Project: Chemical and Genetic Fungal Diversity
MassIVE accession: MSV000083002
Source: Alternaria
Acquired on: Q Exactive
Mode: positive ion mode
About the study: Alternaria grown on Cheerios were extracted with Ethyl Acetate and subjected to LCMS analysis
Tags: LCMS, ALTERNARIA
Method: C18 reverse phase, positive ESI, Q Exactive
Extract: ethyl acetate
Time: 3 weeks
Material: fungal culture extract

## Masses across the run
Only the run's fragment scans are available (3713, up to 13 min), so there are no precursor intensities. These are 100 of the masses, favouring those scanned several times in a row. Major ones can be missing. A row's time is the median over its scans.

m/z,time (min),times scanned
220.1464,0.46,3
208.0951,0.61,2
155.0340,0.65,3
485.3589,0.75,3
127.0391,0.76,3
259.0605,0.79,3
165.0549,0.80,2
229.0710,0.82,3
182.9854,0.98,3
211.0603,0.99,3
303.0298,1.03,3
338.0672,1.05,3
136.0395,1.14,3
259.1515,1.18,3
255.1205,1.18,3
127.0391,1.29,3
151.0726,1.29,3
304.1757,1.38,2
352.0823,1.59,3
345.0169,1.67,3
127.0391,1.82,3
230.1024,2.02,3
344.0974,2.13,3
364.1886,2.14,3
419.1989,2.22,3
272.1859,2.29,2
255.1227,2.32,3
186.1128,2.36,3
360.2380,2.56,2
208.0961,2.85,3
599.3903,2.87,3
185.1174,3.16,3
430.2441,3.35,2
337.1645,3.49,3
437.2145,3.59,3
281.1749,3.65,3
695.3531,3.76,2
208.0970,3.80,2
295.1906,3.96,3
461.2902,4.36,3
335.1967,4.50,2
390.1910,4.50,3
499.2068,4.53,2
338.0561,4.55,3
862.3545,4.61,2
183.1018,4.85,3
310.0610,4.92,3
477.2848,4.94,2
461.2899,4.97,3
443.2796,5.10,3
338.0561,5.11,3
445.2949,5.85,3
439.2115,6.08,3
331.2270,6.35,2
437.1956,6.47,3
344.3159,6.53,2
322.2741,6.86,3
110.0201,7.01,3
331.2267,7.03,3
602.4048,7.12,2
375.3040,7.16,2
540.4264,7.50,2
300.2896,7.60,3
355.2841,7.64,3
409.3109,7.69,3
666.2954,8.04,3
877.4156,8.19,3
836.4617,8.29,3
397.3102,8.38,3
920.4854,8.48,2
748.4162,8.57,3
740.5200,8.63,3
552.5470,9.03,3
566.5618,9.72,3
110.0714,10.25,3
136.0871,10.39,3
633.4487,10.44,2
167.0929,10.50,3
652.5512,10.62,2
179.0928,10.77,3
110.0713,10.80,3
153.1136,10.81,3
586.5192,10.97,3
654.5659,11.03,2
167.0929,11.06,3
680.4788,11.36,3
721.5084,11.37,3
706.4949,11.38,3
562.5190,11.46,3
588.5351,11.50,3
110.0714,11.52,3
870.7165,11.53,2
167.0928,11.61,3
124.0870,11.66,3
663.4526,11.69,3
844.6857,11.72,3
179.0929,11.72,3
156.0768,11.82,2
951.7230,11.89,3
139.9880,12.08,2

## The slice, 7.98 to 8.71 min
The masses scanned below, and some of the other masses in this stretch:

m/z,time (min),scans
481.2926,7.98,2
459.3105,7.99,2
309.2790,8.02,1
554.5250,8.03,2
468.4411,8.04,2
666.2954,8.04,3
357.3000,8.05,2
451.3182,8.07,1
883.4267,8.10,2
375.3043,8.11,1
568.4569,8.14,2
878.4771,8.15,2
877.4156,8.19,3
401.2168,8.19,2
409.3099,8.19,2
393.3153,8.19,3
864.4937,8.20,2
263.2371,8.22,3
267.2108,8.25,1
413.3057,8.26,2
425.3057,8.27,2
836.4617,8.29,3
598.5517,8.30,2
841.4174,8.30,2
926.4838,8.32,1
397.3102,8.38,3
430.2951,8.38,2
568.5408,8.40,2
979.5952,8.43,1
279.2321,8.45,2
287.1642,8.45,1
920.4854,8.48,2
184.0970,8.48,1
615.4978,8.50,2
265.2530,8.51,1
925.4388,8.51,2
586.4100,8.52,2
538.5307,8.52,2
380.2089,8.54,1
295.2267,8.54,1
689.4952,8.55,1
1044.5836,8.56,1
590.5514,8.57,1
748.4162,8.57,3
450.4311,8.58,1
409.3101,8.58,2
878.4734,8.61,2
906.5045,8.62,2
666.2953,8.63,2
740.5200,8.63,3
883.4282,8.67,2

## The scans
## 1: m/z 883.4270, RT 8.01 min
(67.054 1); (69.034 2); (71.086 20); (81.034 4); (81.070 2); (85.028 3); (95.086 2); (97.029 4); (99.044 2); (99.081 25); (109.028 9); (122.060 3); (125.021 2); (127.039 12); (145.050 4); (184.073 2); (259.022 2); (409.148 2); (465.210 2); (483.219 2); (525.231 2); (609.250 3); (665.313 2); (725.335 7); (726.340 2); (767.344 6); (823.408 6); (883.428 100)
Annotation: Ion C42H68NaO18+, likely [M+Na]+ of C42H68O18; structure open. Confidence 0.76.
Assigned peaks:
m/z 67.054 C5H7+
m/z 69.034 C4H5O+
m/z 71.086 C5H11+
m/z 81.034 C5H5O+
m/z 81.070 C6H9+
m/z 85.028 C4H5O2+
m/z 95.086 C7H11+
m/z 97.029 C5H5O2+
m/z 99.044 C5H7O2+
m/z 99.081 C6H11O+
m/z 109.028 C6H5O2+
m/z 125.021 C4H6NaO3+
m/z 127.039 C6H7O3+
m/z 145.050 C6H9O4+
m/z 259.022 C11H8NaO6+
m/z 409.148 C18H26NaO9+
m/z 465.210 C22H34NaO9+
m/z 483.219 C22H36NaO10+
m/z 525.231 C24H38NaO11+
m/z 609.250 C28H42NaO13+
m/z 665.313 C32H50NaO13+
m/z 725.335 C34H54NaO15+
m/z 823.408 C40H64NaO16+
m/z 883.428 C42H68NaO18+ precursor

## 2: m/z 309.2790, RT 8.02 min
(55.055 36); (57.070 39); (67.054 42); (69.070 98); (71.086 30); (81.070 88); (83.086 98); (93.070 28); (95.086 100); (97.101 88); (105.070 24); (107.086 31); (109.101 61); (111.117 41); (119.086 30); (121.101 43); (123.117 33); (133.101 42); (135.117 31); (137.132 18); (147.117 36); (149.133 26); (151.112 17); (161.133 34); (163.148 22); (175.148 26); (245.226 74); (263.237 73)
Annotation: Ion C20H37O2+, likely [M+H]+ of C20H36O2; structure open. Confidence 0.70.
Assigned peaks:
m/z 55.055 C4H7+
m/z 57.070 C4H9+
m/z 67.054 C5H7+
m/z 69.070 C5H9+
m/z 71.086 C5H11+
m/z 81.070 C6H9+
m/z 83.086 C6H11+
m/z 93.070 C7H9+
m/z 95.086 C7H11+
m/z 97.101 C7H13+
m/z 105.070 C8H9+
m/z 107.086 C8H11+
m/z 109.101 C8H13+
m/z 111.117 C8H15+
m/z 119.086 C9H11+
m/z 123.117 C9H15+
m/z 133.101 C10H13+
m/z 135.117 C10H15+
m/z 137.132 C10H17+
m/z 147.117 C11H15+
m/z 149.133 C11H17+
m/z 151.112 C10H15O+
m/z 161.133 C12H17+
m/z 163.148 C12H19+
m/z 245.226 C18H29+
m/z 263.237 C18H31O+

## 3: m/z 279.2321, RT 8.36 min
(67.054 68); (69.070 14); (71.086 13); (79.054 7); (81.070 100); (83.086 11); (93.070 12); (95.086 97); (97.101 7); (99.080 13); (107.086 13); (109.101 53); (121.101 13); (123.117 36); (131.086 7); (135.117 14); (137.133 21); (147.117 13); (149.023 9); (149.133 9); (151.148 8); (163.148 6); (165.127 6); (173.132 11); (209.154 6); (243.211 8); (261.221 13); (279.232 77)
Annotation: Composition C18H31O2+; not identified further. Confidence 1.00. Likely class: Fatty Acyls.
Assigned peaks:
m/z 67.054 C5H7+
m/z 69.070 C5H9+
m/z 71.086 C5H11+
m/z 79.054 C6H7+
m/z 81.070 C6H9+
m/z 83.086 C6H11+
m/z 93.070 C7H9+
m/z 95.086 C7H11+
m/z 97.101 C7H13+
m/z 99.080 C6H11O+
m/z 107.086 C8H11+
m/z 109.101 C8H13+
m/z 123.117 C9H15+
m/z 131.086 C10H11+
m/z 135.117 C10H15+
m/z 137.133 C10H17+
m/z 147.117 C11H15+
m/z 149.133 C11H17+
m/z 151.148 C11H19+
m/z 163.148 C12H19+
m/z 165.127 C11H17O+
m/z 209.154 C13H21O2+
m/z 243.211 C18H27+
m/z 261.221 C18H29O+
m/z 279.232 C18H31O2+ precursor

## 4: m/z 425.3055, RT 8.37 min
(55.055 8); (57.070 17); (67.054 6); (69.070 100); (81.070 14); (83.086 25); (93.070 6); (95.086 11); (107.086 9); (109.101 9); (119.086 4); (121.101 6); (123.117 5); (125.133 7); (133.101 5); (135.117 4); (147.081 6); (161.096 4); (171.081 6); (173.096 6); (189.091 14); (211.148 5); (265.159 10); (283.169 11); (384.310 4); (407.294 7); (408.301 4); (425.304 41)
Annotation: Composition C28H41O3+; not identified further. Confidence 0.99.
Assigned peaks:
m/z 55.055 C4H7+
m/z 57.070 C4H9+
m/z 67.054 C5H7+
m/z 69.070 C5H9+
m/z 81.070 C6H9+
m/z 83.086 C6H11+
m/z 93.070 C7H9+
m/z 95.086 C7H11+
m/z 107.086 C8H11+
m/z 109.101 C8H13+
m/z 123.117 C9H15+
m/z 125.133 C9H17+
m/z 133.101 C10H13+
m/z 135.117 C10H15+
m/z 147.081 C10H11O+
m/z 161.096 C11H13O+
m/z 171.081 C12H11O+
m/z 173.096 C12H13O+
m/z 189.091 C12H13O2+
m/z 211.148 C16H19+
m/z 265.159 C19H21O+
m/z 283.169 C19H23O2+
m/z 407.294 C28H39O2+
m/z 425.304 C28H41O3+ precursor

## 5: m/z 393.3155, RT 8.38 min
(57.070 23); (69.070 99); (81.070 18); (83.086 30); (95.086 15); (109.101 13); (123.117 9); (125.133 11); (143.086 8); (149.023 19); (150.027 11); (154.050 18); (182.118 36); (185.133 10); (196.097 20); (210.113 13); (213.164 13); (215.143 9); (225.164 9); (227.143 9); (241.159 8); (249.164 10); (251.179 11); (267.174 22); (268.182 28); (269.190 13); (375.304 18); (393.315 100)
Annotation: Composition C28H41O+; not identified further. Confidence 0.96. Likely class: Steroids and steroid derivatives.
Assigned peaks:
m/z 57.070 C4H9+
m/z 69.070 C5H9+
m/z 81.070 C6H9+
m/z 83.086 C6H11+
m/z 95.086 C7H11+
m/z 109.101 C8H13+
m/z 123.117 C9H15+
m/z 125.133 C9H17+
m/z 143.086 C11H11+
m/z 185.133 C14H17+
m/z 213.164 C16H21+
m/z 215.143 C15H19O+
m/z 225.164 C17H21+
m/z 227.143 C16H19O+
m/z 241.159 C17H21O+
m/z 249.164 C19H21+
m/z 251.179 C19H23+
m/z 267.174 C19H23O+
m/z 268.182 C19H24O+•
m/z 269.190 C19H25O+
m/z 375.304 C28H39+
m/z 393.315 C28H41O+ precursor

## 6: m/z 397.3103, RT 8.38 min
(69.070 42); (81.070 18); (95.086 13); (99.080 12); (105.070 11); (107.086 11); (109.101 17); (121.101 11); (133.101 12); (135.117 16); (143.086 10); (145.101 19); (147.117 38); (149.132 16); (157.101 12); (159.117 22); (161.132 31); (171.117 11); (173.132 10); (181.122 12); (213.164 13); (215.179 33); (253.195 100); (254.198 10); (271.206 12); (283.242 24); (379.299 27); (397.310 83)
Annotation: Composition C27H41O2+; not identified further. Confidence 1.00.
Assigned peaks:
m/z 69.070 C5H9+
m/z 81.070 C6H9+
m/z 95.086 C7H11+
m/z 99.080 C6H11O+
m/z 105.070 C8H9+
m/z 107.086 C8H11+
m/z 109.101 C8H13+
m/z 133.101 C10H13+
m/z 135.117 C10H15+
m/z 143.086 C11H11+
m/z 145.101 C11H13+
m/z 147.117 C11H15+
m/z 149.132 C11H17+
m/z 157.101 C12H13+
m/z 159.117 C12H15+
m/z 161.132 C12H17+
m/z 171.117 C13H15+
m/z 173.132 C13H17+
m/z 181.122 C11H17O2+
m/z 213.164 C16H21+
m/z 215.179 C16H23+
m/z 253.195 C19H25+
m/z 271.206 C19H27O+
m/z 283.242 C21H31+
m/z 379.299 C27H39O+
m/z 397.310 C27H41O2+ precursor

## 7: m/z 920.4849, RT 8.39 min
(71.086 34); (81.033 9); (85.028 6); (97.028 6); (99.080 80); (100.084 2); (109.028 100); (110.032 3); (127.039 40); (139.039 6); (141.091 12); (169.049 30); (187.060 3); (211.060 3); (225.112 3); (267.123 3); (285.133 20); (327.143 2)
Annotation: Ion C44H74NO19+, likely [M+NH4]+ of C44H70O19; structure open. Confidence 0.91. Likely class: Saccharolipids.
Assigned peaks:
m/z 71.086 C5H11+
m/z 81.033 C5H5O+
m/z 85.028 C4H5O2+
m/z 97.028 C5H5O2+
m/z 99.080 C6H11O+
m/z 109.028 C6H5O2+
m/z 127.039 C6H7O3+
m/z 139.039 C7H7O3+
m/z 141.091 C8H13O2+
m/z 169.049 C8H9O4+
m/z 285.133 C14H21O6+

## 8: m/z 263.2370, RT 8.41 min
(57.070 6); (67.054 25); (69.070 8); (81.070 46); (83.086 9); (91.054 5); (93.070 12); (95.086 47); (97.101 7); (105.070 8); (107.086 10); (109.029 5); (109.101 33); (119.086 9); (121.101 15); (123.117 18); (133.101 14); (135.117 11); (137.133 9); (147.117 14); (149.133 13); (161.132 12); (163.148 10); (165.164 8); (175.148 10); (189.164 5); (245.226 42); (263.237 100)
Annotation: Composition C18H31O+; not identified further. Confidence 1.00.
Assigned peaks:
m/z 57.070 C4H9+
m/z 67.054 C5H7+
m/z 69.070 C5H9+
m/z 81.070 C6H9+
m/z 83.086 C6H11+
m/z 91.054 C7H7+
m/z 93.070 C7H9+
m/z 95.086 C7H11+
m/z 97.101 C7H13+
m/z 105.070 C8H9+
m/z 107.086 C8H11+
m/z 109.101 C8H13+
m/z 119.086 C9H11+
m/z 123.117 C9H15+
m/z 133.101 C10H13+
m/z 135.117 C10H15+
m/z 137.133 C10H17+
m/z 147.117 C11H15+
m/z 149.133 C11H17+
m/z 161.132 C12H17+
m/z 163.148 C12H19+
m/z 165.164 C12H21+
m/z 175.148 C13H19+
m/z 189.164 C14H21+
m/z 245.226 C18H29+
m/z 263.237 C18H31O+ precursor

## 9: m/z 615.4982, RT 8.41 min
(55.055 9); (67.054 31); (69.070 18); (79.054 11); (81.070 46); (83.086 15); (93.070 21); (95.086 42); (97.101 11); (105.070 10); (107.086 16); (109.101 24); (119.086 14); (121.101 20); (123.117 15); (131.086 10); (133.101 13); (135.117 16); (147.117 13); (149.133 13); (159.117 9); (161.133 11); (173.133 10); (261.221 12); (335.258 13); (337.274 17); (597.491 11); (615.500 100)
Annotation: Composition C39H67O5+; not identified further. Confidence 0.99. Likely class: Glycerolipids.
Assigned peaks:
m/z 55.055 C4H7+
m/z 67.054 C5H7+
m/z 69.070 C5H9+
m/z 79.054 C6H7+
m/z 81.070 C6H9+
m/z 83.086 C6H11+
m/z 93.070 C7H9+
m/z 95.086 C7H11+
m/z 97.101 C7H13+
m/z 105.070 C8H9+
m/z 107.086 C8H11+
m/z 109.101 C8H13+
m/z 119.086 C9H11+
m/z 123.117 C9H15+
m/z 131.086 C10H11+
m/z 133.101 C10H13+
m/z 135.117 C10H15+
m/z 147.117 C11H15+
m/z 149.133 C11H17+
m/z 159.117 C12H15+
m/z 161.133 C12H17+
m/z 173.133 C13H17+
m/z 261.221 C18H29O+
m/z 335.258 C21H35O3+
m/z 337.274 C21H37O3+
m/z 615.500 C39H67O5+ precursor

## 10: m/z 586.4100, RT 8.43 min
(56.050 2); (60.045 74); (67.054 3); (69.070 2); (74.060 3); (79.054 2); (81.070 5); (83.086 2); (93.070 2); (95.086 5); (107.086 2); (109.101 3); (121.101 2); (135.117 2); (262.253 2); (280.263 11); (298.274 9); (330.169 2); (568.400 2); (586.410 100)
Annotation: Composition C35H56NO6+; not identified further. Confidence 0.93.
Assigned peaks:
m/z 60.045 C2H6NO+
m/z 67.054 C5H7+
m/z 81.070 C6H9+
m/z 95.086 C7H11+
m/z 280.263 C18H34NO+
m/z 298.274 C18H36NO2+
m/z 586.410 C35H56NO6+ precursor

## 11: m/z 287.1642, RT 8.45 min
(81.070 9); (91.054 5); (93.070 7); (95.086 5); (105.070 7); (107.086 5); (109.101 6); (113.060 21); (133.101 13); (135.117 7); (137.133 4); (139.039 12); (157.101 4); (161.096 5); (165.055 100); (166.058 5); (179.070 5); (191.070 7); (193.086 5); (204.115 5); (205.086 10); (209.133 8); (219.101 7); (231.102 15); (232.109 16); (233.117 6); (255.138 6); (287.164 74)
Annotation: Composition C18H23O3+; not identified further. Confidence 0.99.
Assigned peaks:
m/z 81.070 C6H9+
m/z 91.054 C7H7+
m/z 93.070 C7H9+
m/z 95.086 C7H11+
m/z 105.070 C8H9+
m/z 107.086 C8H11+
m/z 109.101 C8H13+
m/z 113.060 C6H9O2+
m/z 133.101 C10H13+
m/z 135.117 C10H15+
m/z 139.039 C7H7O3+
m/z 161.096 C11H13O+
m/z 165.055 C9H9O3+
m/z 179.070 C10H11O3+
m/z 191.070 C11H11O3+
m/z 193.086 C11H13O3+
m/z 205.086 C12H13O3+
m/z 209.133 C16H17+
m/z 219.101 C13H15O3+
m/z 231.102 C14H15O3+
m/z 232.109 C14H16O3+•
m/z 233.117 C14H17O3+
m/z 255.138 C17H19O2+
m/z 287.164 C18H23O3+ precursor

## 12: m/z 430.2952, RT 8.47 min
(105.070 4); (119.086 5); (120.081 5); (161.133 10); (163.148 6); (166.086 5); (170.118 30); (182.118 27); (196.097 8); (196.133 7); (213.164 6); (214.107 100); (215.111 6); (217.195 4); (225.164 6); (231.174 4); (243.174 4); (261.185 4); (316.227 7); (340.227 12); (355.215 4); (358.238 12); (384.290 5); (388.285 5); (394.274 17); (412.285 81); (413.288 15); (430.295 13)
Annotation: Level 2: C26H39NO4 | [M+H]+ | CCC(C)c1c(O)c(C(=O)C2C3C(C)CC(C)CC3C=CC2C2(C)OC2C)c(O)n1C.
Assigned peaks:
m/z 105.070 C8H9+
m/z 119.086 C9H11+
m/z 161.133 C12H17+
m/z 163.148 C12H19+
m/z 170.118 C9H16NO2+ (*c1c(O)c(C(C)CC)n(C)c1O)
m/z 182.118 C10H16NO2+
m/z 196.097 C10H14NO3+ (*C(=O)c1c(O)c(C(C)CC)n(C)c1O)
m/z 196.133 C11H18NO2+
m/z 213.164 C16H21+
m/z 214.107 C10H16NO4+
m/z 217.195 C16H25+
m/z 225.164 C17H21+
m/z 231.174 C16H23O+
m/z 243.174 C17H23O+
m/z 261.185 C17H25O2+ (*C(=O)C1C2C(C)CC(C)CC2C=CC1C1(C)OC1C)
m/z 316.227 C20H30NO2+
m/z 340.227 C22H30NO2+
m/z 358.238 C22H32NO3+ (*C1C=CC2CC(C)CC(C)C2C1C(=O)c1c(O)c(C(C)CC)n(C)c1O)
m/z 384.290 C25H38NO2+
m/z 388.285 C24H38NO3+
m/z 394.274 C26H36NO2+
m/z 412.285 C26H38NO3+
m/z 430.295 C26H40NO4+ precursor

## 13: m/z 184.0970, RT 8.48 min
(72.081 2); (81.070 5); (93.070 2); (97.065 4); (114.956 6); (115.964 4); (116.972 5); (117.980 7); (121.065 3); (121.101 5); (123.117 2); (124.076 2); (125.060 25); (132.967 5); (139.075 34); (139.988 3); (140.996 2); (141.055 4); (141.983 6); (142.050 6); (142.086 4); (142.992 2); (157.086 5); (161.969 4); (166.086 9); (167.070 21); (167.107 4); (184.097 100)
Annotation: Composition C9H14NO3+; not identified further. Confidence 0.99.
Assigned peaks:
m/z 72.081 C4H10N+
m/z 81.070 C6H9+
m/z 93.070 C7H9+
m/z 97.065 C6H9O+
m/z 121.065 C8H9O+
m/z 124.076 C7H10NO+
m/z 125.060 C7H9O2+
m/z 139.075 C8H11O2+
m/z 141.055 C7H9O3+
m/z 142.050 C6H8NO3+
m/z 142.086 C7H12NO2+
m/z 157.086 C8H13O3+
m/z 166.086 C9H12NO2+
m/z 167.070 C9H11O3+
m/z 184.097 C9H14NO3+ precursor

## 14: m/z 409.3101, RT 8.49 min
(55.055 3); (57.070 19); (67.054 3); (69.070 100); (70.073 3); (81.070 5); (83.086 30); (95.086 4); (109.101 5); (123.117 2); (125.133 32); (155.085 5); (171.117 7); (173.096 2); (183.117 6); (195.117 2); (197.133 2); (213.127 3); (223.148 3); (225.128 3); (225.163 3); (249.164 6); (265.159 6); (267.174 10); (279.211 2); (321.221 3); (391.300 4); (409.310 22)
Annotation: Composition C28H41O2+; not identified further. Confidence 0.97.
Assigned peaks:
m/z 57.070 C4H9+
m/z 69.070 C5H9+
m/z 81.070 C6H9+
m/z 83.086 C6H11+
m/z 109.101 C8H13+
m/z 125.133 C9H17+
m/z 155.085 C12H11+
m/z 171.117 C13H15+
m/z 183.117 C14H15+
m/z 249.164 C19H21+
m/z 265.159 C19H21O+
m/z 267.174 C19H23O+
m/z 409.310 C28H41O2+ precursor
Possible structures for C28H40O2 [M+H]+ (probability):
Tricholimbrin C, Cc1c2c(cc3c1CCC1(C)C3C(=O)CC1C(C)C=CC(C)C(C)C)CCC(O)C2: 8%
Citreoanthrasteroide A, Cc1c2c(cc3c1C(=O)CC1(C)C3CCC1C(C)C=CC(C)C(C)C)CCC(O)C2: 3%
other: 89%

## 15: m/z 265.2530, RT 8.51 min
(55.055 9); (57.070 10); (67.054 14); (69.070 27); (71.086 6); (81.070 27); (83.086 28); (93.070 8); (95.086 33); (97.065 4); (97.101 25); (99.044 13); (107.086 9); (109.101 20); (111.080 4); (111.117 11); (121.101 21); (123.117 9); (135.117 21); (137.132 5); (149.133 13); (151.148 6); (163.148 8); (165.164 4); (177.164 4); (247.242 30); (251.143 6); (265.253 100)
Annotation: Composition C18H33O+; not identified further. Confidence 1.00. Likely class: Fatty Acyls.
Assigned peaks:
m/z 55.055 C4H7+
m/z 57.070 C4H9+
m/z 67.054 C5H7+
m/z 69.070 C5H9+
m/z 71.086 C5H11+
m/z 81.070 C6H9+
m/z 83.086 C6H11+
m/z 93.070 C7H9+
m/z 95.086 C7H11+
m/z 97.065 C6H9O+
m/z 97.101 C7H13+
m/z 107.086 C8H11+
m/z 109.101 C8H13+
m/z 111.080 C7H11O+
m/z 111.117 C8H15+
m/z 123.117 C9H15+
m/z 135.117 C10H15+
m/z 137.132 C10H17+
m/z 149.133 C11H17+
m/z 151.148 C11H19+
m/z 163.148 C12H19+
m/z 165.164 C12H21+
m/z 177.164 C13H21+
m/z 247.242 C18H31+
m/z 265.253 C18H33O+ precursor

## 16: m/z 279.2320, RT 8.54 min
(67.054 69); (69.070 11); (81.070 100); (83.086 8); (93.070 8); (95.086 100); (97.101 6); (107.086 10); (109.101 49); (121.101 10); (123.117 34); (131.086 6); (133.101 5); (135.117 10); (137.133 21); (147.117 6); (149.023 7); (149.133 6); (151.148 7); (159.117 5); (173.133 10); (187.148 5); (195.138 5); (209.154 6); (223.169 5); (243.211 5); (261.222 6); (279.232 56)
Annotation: Composition C18H31O2+; not identified further. Confidence 1.00. Likely class: Fatty Acyls.
Assigned peaks:
m/z 67.054 C5H7+
m/z 69.070 C5H9+
m/z 81.070 C6H9+
m/z 83.086 C6H11+
m/z 93.070 C7H9+
m/z 95.086 C7H11+
m/z 97.101 C7H13+
m/z 107.086 C8H11+
m/z 109.101 C8H13+
m/z 123.117 C9H15+
m/z 131.086 C10H11+
m/z 133.101 C10H13+
m/z 135.117 C10H15+
m/z 137.133 C10H17+
m/z 147.117 C11H15+
m/z 149.133 C11H17+
m/z 151.148 C11H19+
m/z 195.138 C12H19O2+
m/z 209.154 C13H21O2+
m/z 223.169 C14H23O2+
m/z 243.211 C18H27+
m/z 261.222 C18H29O+
m/z 279.232 C18H31O2+ precursor

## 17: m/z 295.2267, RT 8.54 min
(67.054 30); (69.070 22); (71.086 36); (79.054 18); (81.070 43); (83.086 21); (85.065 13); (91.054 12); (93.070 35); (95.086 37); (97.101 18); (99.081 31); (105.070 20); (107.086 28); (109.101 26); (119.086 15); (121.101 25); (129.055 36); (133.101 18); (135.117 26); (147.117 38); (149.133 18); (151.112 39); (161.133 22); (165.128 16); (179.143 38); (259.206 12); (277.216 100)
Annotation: Ion C18H31O3+, likely [M+H]+ of C18H30O3; structure open. Confidence 0.99.
Assigned peaks:
m/z 67.054 C5H7+
m/z 69.070 C5H9+
m/z 71.086 C5H11+
m/z 79.054 C6H7+
m/z 81.070 C6H9+
m/z 83.086 C6H11+
m/z 85.065 C5H9O+
m/z 91.054 C7H7+
m/z 93.070 C7H9+
m/z 95.086 C7H11+
m/z 97.101 C7H13+
m/z 99.081 C6H11O+
m/z 105.070 C8H9+
m/z 107.086 C8H11+
m/z 109.101 C8H13+
m/z 119.086 C9H11+
m/z 129.055 C6H9O3+
m/z 133.101 C10H13+
m/z 135.117 C10H15+
m/z 147.117 C11H15+
m/z 149.133 C11H17+
m/z 151.112 C10H15O+
m/z 161.133 C12H17+
m/z 165.128 C11H17O+
m/z 179.143 C12H19O+
m/z 259.206 C18H27O+
m/z 277.216 C18H29O2+

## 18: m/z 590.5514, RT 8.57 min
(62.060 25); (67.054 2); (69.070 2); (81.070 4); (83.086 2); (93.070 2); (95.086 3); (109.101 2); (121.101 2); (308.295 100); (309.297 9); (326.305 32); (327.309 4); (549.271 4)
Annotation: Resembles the [M+H-H2O]+ spectrum of Cer 36:2;O2 (m/z 546.5245); the precursor differs by +C2H4O. That gives C38H72NO3+. The formula is firmer than the structure.
Assigned peaks:
m/z 81.070 C6H9+
m/z 83.086 C6H11+
m/z 95.086 C7H11+
m/z 308.295 C20H38NO+
m/z 326.305 C20H40NO2+

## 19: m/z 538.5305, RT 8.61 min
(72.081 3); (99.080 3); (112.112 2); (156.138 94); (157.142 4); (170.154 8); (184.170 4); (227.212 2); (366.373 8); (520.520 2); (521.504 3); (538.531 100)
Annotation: Ion C33H68N3O2+, likely [M+H]+ of C33H67N3O2; structure open. Confidence 0.86. Likely class: Fatty Acyls.
Assigned peaks:
m/z 156.138 C9H18NO+
m/z 170.154 C10H20NO+
m/z 184.170 C11H22NO+
m/z 366.373 C24H48NO+
m/z 538.531 C33H68N3O2+ precursor

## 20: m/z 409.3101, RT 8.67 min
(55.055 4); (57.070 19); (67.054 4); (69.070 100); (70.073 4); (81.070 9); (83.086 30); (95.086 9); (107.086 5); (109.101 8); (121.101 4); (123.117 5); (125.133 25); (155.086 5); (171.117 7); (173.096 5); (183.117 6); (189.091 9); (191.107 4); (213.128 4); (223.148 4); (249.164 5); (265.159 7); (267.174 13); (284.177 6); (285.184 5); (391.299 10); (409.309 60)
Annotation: Composition C28H41O2+; not identified further. Confidence 0.97.
Assigned peaks:
m/z 55.055 C4H7+
m/z 57.070 C4H9+
m/z 67.054 C5H7+
m/z 69.070 C5H9+
m/z 81.070 C6H9+
m/z 83.086 C6H11+
m/z 95.086 C7H11+
m/z 107.086 C8H11+
m/z 109.101 C8H13+
m/z 123.117 C9H15+
m/z 125.133 C9H17+
m/z 155.086 C12H11+
m/z 171.117 C13H15+
m/z 173.096 C12H13O+
m/z 183.117 C14H15+
m/z 189.091 C12H13O2+
m/z 191.107 C12H15O2+
m/z 249.164 C19H21+
m/z 265.159 C19H21O+
m/z 267.174 C19H23O+
m/z 285.184 C19H25O2+
m/z 391.299 C28H39O+
m/z 409.309 C28H41O2+ precursor
Possible structures for C28H40O2 [M+H]+ (probability):
Tricholimbrin C, Cc1c2c(cc3c1CCC1(C)C3C(=O)CC1C(C)C=CC(C)C(C)C)CCC(O)C2: 7%
Citreoanthrasteroide A, Cc1c2c(cc3c1C(=O)CC1(C)C3CCC1C(C)C=CC(C)C(C)C)CCC(O)C2: 3%
other: 90%

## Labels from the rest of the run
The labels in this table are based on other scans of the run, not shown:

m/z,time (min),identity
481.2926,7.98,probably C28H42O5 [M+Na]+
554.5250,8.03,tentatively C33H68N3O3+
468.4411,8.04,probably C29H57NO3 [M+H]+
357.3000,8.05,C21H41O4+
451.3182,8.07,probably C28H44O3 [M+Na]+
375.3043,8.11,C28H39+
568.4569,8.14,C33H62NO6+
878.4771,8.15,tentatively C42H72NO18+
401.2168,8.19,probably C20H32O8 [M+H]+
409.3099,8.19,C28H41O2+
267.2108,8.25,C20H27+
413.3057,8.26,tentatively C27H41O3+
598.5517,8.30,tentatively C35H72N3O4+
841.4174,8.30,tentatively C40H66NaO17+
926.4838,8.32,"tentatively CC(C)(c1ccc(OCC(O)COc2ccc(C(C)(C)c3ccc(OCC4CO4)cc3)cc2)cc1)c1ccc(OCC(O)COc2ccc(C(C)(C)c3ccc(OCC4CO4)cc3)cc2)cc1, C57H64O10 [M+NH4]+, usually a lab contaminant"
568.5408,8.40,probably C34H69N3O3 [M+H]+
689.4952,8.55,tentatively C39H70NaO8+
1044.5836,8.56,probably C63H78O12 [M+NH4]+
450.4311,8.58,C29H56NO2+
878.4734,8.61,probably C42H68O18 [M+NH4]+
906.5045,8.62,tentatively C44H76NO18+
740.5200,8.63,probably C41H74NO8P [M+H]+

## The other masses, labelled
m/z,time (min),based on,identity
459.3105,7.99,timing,probably [M+H]+ of the molecule that gives 481.2926 (C28H42O5)
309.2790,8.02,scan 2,probably C20H36O2 [M+H]+
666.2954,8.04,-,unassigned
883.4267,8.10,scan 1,probably C42H68O18 [M+Na]+
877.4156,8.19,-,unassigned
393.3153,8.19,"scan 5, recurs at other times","C28H41O+ (perhaps background, or a peak's tail)"
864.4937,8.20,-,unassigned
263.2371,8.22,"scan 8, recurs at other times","C18H31O+ (perhaps background, or a peak's tail)"
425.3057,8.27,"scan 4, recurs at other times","C28H41O3+ (perhaps background, or a peak's tail)"
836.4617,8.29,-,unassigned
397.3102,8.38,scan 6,C27H41O2+
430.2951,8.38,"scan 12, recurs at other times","putatively CCC(C)c1c(O)c(C(=O)C2C3C(C)CC(C)CC3C=CC2C2(C)OC2C)c(O)n1C, C26H39NO4 [M+H]+ (perhaps background, or a peak's tail)"
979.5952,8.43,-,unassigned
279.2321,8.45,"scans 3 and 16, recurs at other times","C18H31O2+ (perhaps background, or a peak's tail)"
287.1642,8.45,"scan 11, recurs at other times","C18H23O3+ (perhaps background, or a peak's tail)"
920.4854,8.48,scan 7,probably C44H70O19 [M+NH4]+
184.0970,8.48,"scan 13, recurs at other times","C9H14NO3+ (perhaps background, or a peak's tail)"
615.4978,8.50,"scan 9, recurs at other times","C39H67O5+ (perhaps background, or a peak's tail)"
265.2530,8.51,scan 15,C18H33O+
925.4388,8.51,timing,probably [M+Na]+ of the molecule that gives 920.4854 (C44H70O19)
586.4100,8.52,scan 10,C35H56NO6+
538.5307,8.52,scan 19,probably C33H67N3O2 [M+H]+
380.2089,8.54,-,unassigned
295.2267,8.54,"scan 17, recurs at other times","probably C18H30O3 [M+H]+ (perhaps background, or a peak's tail)"
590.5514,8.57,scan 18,C38H72NO3+
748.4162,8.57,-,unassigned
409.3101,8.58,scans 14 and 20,C28H41O2+
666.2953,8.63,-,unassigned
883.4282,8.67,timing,probably [M+Na]+ of the molecule that gives 878.4734 (C42H68O18)

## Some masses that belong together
- At 7.98 min, 2 masses probably come from one molecule, C28H42O5: 481.2926 [M+Na]+ and 459.3105 [M+H]+.
- At 8.48 min, 2 masses probably come from one molecule, C44H70O19: 920.4854 [M+NH4]+ and 925.4388 [M+Na]+.
- At 8.61 min, 2 masses probably come from one molecule, C42H68O18: 878.4734 [M+NH4]+ and 883.4282 [M+Na]+.